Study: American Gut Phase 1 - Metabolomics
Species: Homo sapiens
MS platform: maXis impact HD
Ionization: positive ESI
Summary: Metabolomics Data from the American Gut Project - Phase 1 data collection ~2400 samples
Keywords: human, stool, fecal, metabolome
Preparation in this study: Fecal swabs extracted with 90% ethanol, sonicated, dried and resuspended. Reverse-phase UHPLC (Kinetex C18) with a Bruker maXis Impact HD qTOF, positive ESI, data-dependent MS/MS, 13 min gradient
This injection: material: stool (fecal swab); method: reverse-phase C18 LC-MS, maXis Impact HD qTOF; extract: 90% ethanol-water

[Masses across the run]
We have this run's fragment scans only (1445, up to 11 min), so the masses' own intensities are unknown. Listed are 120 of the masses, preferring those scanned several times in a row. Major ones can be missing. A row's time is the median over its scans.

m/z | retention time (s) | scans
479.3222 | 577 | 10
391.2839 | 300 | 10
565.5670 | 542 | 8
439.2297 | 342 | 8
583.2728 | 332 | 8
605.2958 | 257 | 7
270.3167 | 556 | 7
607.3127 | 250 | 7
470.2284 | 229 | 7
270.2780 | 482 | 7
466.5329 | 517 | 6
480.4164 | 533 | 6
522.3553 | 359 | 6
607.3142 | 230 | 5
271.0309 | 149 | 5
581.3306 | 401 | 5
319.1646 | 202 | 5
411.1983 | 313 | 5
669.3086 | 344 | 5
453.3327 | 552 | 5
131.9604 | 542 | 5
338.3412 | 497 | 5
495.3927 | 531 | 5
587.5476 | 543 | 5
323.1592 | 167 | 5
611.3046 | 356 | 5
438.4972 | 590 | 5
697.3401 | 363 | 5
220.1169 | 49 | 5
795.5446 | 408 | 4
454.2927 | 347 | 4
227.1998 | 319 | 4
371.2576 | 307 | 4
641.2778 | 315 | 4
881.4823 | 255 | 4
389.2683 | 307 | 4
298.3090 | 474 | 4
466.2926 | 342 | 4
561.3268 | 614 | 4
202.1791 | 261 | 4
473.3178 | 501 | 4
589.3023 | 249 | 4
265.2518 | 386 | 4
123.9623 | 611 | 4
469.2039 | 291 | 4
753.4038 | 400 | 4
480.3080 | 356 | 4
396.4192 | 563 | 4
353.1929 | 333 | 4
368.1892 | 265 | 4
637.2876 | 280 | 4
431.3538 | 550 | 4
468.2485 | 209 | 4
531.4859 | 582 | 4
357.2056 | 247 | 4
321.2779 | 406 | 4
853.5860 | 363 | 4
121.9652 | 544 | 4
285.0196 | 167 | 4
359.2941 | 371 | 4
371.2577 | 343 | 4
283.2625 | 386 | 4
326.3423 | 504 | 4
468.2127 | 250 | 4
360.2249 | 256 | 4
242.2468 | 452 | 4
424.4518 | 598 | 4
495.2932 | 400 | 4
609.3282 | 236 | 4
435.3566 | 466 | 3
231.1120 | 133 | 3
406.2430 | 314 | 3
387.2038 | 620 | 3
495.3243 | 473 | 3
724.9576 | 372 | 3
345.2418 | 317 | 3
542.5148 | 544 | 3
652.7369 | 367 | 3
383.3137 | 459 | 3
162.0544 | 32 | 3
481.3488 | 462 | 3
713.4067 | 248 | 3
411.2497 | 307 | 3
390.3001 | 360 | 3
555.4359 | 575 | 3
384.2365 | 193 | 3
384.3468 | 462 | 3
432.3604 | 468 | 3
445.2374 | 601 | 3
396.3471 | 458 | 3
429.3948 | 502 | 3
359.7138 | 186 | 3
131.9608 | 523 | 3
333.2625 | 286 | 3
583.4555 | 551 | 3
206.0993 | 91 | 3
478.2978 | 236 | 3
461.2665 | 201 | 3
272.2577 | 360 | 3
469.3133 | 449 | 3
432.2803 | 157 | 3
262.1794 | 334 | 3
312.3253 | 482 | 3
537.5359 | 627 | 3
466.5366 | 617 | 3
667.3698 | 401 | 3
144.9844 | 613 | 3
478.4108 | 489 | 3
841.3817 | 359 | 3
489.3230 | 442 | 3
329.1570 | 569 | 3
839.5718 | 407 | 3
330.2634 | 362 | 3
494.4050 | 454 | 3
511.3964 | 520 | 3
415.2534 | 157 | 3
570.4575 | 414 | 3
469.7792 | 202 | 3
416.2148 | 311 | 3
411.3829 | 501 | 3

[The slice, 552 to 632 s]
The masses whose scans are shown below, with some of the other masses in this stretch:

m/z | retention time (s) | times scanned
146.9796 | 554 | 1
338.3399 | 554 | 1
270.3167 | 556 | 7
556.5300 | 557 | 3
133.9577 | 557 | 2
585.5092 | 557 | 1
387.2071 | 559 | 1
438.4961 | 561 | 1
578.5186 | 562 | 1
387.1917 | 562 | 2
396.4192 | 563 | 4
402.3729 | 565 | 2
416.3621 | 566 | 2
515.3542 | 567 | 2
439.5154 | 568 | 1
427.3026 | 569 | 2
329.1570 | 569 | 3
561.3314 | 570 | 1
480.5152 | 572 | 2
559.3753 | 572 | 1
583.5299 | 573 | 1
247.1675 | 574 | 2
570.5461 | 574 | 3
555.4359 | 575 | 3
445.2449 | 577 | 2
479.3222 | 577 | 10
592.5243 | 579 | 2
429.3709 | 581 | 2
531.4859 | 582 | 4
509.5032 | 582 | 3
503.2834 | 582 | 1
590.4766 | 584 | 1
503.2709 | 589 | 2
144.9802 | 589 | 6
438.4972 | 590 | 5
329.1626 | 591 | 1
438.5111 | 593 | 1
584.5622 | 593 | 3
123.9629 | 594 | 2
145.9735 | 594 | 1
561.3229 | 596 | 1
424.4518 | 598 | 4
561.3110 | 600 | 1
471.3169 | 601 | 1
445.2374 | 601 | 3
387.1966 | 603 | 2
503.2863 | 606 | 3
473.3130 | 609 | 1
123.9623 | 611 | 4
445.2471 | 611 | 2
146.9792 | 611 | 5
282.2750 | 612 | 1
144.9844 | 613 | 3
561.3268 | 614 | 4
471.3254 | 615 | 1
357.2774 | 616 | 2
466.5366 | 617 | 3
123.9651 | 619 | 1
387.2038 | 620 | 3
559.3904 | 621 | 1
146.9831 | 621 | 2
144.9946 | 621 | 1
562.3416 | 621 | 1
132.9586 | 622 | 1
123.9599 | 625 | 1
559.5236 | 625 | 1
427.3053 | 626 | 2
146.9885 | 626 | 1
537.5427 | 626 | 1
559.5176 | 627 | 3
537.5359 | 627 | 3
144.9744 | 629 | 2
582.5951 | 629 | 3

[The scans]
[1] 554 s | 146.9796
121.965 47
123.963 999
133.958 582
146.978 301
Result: Likely inorganic or metal-containing ion.

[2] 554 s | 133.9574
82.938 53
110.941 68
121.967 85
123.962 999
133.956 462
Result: Likely inorganic or metal-containing ion.

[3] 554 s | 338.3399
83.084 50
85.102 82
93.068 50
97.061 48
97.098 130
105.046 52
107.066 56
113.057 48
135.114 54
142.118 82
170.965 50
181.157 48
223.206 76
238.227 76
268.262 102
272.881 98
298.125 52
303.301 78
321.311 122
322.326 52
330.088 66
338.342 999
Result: Losses from the precursor: NH3 to 321.311, H2O + NH3 to 303.301. By mass alone: 93.068 C7H9+, 83.084 C6H11+.

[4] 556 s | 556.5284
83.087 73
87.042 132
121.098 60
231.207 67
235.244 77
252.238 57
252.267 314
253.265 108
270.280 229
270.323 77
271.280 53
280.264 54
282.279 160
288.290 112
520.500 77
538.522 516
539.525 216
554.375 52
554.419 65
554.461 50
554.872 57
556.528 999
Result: Ion formula probably C34H70NO4+.

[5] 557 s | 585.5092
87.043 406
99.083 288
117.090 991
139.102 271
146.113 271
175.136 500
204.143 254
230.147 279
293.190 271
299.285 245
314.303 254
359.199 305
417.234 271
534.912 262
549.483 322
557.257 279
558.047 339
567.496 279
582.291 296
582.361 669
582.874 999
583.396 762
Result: Ion formula probably C35H69O6+. This scan alone may not settle the call. Some main peaks are unassigned, so the spectrum may be mixed.

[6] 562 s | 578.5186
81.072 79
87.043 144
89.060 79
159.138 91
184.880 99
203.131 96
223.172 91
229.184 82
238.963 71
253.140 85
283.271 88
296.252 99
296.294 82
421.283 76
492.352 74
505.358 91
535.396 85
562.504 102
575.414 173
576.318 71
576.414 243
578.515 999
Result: By mass alone: 89.060 C4H9O2+, 87.043 C4H7O2+.

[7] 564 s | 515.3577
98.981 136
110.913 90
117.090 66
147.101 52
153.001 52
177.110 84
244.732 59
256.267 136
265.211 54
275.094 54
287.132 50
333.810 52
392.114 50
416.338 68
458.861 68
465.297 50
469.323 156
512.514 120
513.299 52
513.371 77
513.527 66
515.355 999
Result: By mass alone: 147.101 C7H15O3+.

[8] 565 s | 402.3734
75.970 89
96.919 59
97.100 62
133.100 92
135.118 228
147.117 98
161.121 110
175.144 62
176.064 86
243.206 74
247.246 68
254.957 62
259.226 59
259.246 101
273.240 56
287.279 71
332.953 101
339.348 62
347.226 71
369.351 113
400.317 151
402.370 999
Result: Ion formula probably C27H48NO+. This scan alone may not settle the call.

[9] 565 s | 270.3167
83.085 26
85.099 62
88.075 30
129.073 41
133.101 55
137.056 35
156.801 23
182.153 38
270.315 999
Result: Composition C18H40N+; not identified further. This scan alone may not settle the call.

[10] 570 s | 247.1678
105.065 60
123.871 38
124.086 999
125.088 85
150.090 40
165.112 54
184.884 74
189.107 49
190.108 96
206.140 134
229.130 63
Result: Ion formula probably C12H19N6+.
Peak assignments: m/z 124.086 C6H10N3+ (C6H9N3 lost); m/z 165.112 C8H13N4+ (C4H6N2 lost); m/z 190.108 C9H12N5+ (C3H7N lost)

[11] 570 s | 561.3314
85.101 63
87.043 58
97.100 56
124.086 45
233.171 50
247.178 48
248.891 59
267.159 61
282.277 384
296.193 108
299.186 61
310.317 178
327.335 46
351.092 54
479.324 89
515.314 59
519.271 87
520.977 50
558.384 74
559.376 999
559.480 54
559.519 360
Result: By mass alone: 97.100 C7H13+, 87.043 C4H7O2+, 85.101 C6H13+.

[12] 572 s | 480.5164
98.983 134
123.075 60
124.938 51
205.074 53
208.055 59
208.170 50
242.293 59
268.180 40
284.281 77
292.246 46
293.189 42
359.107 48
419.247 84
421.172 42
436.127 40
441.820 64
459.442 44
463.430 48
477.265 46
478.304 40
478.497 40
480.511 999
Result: Ion formula probably C32H66NO+. This scan alone may not settle the call.

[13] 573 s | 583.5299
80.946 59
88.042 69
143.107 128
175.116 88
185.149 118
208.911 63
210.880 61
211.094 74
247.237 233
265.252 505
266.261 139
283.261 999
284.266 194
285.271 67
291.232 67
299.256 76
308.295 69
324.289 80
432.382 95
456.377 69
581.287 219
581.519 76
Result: Composition C36H71O5+; not identified further.
Possible structures for C36H70O5 [M+H]+ (probability): 0.15 12-(12-hydroxyoctadecanoyloxy)octadecanoic acid, CCCCCCC(O)CCCCCCCCCCC(=O)OC(CCCCCC)CCCCCCCCCCC(=O)O; 0.07 12-(7-hydroxyoctadecanoyloxy)octadecanoic acid, CCCCCCCCCCCC(O)CCCCCC(=O)OC(CCCCCC)CCCCCCCCCCC(=O)O; 0.06 2-(2-hexadecanoyloxyethoxy)ethyl hexadecanoate, CCCCCCCCCCCCCCCC(=O)OCCOCCOC(=O)CCCCCCCCCCCCCCC; 0.72 other
Peak assignments: m/z 265.252 C18H33O+; m/z 283.261 C18H35O2+; m/z 299.256 C18H35O3+

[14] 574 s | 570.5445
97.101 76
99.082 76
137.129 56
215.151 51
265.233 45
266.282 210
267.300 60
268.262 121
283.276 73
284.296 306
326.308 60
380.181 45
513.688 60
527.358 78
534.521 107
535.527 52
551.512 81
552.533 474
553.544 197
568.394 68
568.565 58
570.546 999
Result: Losses from the precursor: 2 H2O to 534.521.

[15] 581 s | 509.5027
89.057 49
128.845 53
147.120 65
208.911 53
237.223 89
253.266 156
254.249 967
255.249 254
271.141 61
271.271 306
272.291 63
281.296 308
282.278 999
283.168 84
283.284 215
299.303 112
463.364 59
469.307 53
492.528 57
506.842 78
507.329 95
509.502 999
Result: Ion formula probably C32H65N2O2+. This scan alone may not settle the call.

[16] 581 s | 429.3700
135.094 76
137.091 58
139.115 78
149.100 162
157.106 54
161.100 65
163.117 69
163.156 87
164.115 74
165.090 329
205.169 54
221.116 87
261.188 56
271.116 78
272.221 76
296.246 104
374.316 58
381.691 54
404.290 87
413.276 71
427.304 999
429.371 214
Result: Composition C29H49O2+; not identified further. This scan alone may not settle the call.

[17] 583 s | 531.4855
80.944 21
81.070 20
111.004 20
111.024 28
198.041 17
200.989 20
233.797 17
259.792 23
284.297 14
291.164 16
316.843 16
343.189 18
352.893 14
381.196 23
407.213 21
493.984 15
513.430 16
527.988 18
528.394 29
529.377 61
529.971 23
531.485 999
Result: Composition C32H64N2NaO2+; not identified further. This ion alone may not settle the call.

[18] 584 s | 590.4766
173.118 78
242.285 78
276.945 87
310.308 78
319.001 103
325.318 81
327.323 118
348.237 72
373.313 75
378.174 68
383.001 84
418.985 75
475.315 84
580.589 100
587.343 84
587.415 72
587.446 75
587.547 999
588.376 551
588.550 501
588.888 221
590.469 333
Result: Ion formula probably C34H65NNaO5+. This ion alone may not settle the call. Some main peaks are unassigned, so the spectrum may be mixed.

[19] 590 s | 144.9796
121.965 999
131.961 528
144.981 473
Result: Likely inorganic or metal-containing ion.

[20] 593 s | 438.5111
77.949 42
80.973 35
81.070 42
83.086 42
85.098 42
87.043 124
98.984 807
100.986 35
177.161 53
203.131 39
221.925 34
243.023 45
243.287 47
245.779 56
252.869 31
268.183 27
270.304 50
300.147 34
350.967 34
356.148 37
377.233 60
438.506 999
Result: By mass alone: 87.043 C4H7O2+, 83.086 C6H11+, 81.070 C6H9+.

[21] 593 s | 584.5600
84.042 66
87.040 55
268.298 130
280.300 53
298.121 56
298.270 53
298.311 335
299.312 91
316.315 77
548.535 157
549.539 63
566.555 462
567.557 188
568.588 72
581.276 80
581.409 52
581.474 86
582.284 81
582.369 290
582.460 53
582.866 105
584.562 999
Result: Losses from the precursor: 2 H2O to 548.535.

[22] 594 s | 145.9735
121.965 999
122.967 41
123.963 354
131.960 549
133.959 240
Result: Likely inorganic or metal-containing ion.

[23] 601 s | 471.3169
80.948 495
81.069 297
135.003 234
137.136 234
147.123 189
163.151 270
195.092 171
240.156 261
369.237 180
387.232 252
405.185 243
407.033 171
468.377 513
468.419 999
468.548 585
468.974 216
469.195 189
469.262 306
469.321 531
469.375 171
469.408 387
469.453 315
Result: By mass alone: 147.123 C5H15N4O+, 81.069 C6H9+.

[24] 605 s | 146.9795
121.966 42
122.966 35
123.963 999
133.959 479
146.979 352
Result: Likely inorganic or metal-containing ion.

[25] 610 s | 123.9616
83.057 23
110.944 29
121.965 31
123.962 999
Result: Likely inorganic or metal-containing ion. This scan alone may not settle the call.

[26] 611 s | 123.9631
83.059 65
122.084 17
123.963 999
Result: Likely inorganic or metal-containing ion. This scan alone may not settle the call.

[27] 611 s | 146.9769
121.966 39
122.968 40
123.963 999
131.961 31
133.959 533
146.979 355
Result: Likely inorganic or metal-containing ion.

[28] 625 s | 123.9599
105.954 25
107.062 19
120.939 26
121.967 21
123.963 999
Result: Likely inorganic or metal-containing ion.

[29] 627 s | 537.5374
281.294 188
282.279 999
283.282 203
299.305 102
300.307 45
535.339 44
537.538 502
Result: Ranked ion formulas (unconfirmed): C34H69N2O2+, score 0.14.

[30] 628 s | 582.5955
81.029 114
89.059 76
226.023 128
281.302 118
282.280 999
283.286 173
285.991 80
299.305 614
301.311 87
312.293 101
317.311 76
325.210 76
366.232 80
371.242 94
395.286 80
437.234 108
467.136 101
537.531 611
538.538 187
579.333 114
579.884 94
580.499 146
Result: Ion formula probably C36H76N3O2+. This scan alone may not settle the call.

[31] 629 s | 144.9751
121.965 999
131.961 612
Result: Likely inorganic or metal-containing ion. This scan alone may not settle the call.

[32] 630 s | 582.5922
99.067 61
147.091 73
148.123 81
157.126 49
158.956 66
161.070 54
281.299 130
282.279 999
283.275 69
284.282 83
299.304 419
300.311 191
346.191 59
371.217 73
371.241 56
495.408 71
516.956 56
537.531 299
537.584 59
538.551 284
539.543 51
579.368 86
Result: Ion formula probably C36H76N3O2+. This scan alone may not settle the call.
Peak assignments: m/z 299.304 C18H39N2O+; m/z 537.531 C34H69N2O2+ (C2H7N lost); m/z 538.551 C35H72NO2+ (CH4N2 lost)

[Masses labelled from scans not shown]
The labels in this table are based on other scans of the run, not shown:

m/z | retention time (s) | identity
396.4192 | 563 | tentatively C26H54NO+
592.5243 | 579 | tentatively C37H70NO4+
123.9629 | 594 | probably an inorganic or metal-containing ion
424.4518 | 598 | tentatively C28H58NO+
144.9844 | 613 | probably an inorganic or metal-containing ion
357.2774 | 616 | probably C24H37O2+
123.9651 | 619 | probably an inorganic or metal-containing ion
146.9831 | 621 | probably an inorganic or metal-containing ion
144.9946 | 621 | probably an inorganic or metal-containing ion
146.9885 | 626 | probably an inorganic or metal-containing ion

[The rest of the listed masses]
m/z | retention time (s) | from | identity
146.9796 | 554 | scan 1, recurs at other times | probably an inorganic or metal-containing ion (perhaps background, or a peak's tail)
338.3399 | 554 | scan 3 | not assigned
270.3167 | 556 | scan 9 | probably C18H40N+
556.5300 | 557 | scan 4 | tentatively C34H70NO4+
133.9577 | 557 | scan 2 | probably an inorganic or metal-containing ion
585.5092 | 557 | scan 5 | tentatively C35H69O6+ (the spectrum may be mixed)
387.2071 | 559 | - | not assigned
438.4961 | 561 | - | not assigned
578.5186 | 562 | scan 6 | not assigned
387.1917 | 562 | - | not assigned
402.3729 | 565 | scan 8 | tentatively C27H48NO+
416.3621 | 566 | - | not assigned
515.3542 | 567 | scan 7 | not assigned
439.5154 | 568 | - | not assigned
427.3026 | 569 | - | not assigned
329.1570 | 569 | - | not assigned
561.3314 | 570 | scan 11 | not assigned
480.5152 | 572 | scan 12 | tentatively C32H66NO+
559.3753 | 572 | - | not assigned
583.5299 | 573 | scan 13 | C36H71O5+
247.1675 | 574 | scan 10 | tentatively C12H19N6+
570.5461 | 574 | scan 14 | not assigned
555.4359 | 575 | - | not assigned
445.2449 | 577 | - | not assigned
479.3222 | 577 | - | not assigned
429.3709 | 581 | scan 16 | probably C29H49O2+
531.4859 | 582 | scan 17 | probably C32H64N2NaO2+
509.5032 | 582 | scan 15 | tentatively C32H65N2O2+
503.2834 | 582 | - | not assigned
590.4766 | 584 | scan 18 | tentatively C34H65NNaO5+ (the spectrum may be mixed)
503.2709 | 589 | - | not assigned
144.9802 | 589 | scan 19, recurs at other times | probably an inorganic or metal-containing ion (perhaps background, or a peak's tail)
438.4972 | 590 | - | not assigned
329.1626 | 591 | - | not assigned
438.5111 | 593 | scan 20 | not assigned
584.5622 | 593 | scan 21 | not assigned
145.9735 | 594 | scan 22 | probably an inorganic or metal-containing ion
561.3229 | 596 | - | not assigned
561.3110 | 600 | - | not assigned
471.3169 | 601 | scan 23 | not assigned
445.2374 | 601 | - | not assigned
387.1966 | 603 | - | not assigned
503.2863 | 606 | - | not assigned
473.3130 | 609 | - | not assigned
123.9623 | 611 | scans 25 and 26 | probably an inorganic or metal-containing ion
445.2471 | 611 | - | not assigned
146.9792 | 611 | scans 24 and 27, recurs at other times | probably an inorganic or metal-containing ion (perhaps background, or a peak's tail)
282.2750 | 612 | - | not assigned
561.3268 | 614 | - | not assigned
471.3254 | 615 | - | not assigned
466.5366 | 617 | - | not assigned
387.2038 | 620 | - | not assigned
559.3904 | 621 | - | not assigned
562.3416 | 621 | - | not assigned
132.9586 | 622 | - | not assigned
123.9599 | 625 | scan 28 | probably an inorganic or metal-containing ion
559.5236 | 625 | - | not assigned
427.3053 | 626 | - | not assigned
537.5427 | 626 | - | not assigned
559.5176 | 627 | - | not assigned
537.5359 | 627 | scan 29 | not assigned
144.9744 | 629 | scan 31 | probably an inorganic or metal-containing ion
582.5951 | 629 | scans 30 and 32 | tentatively C36H76N3O2+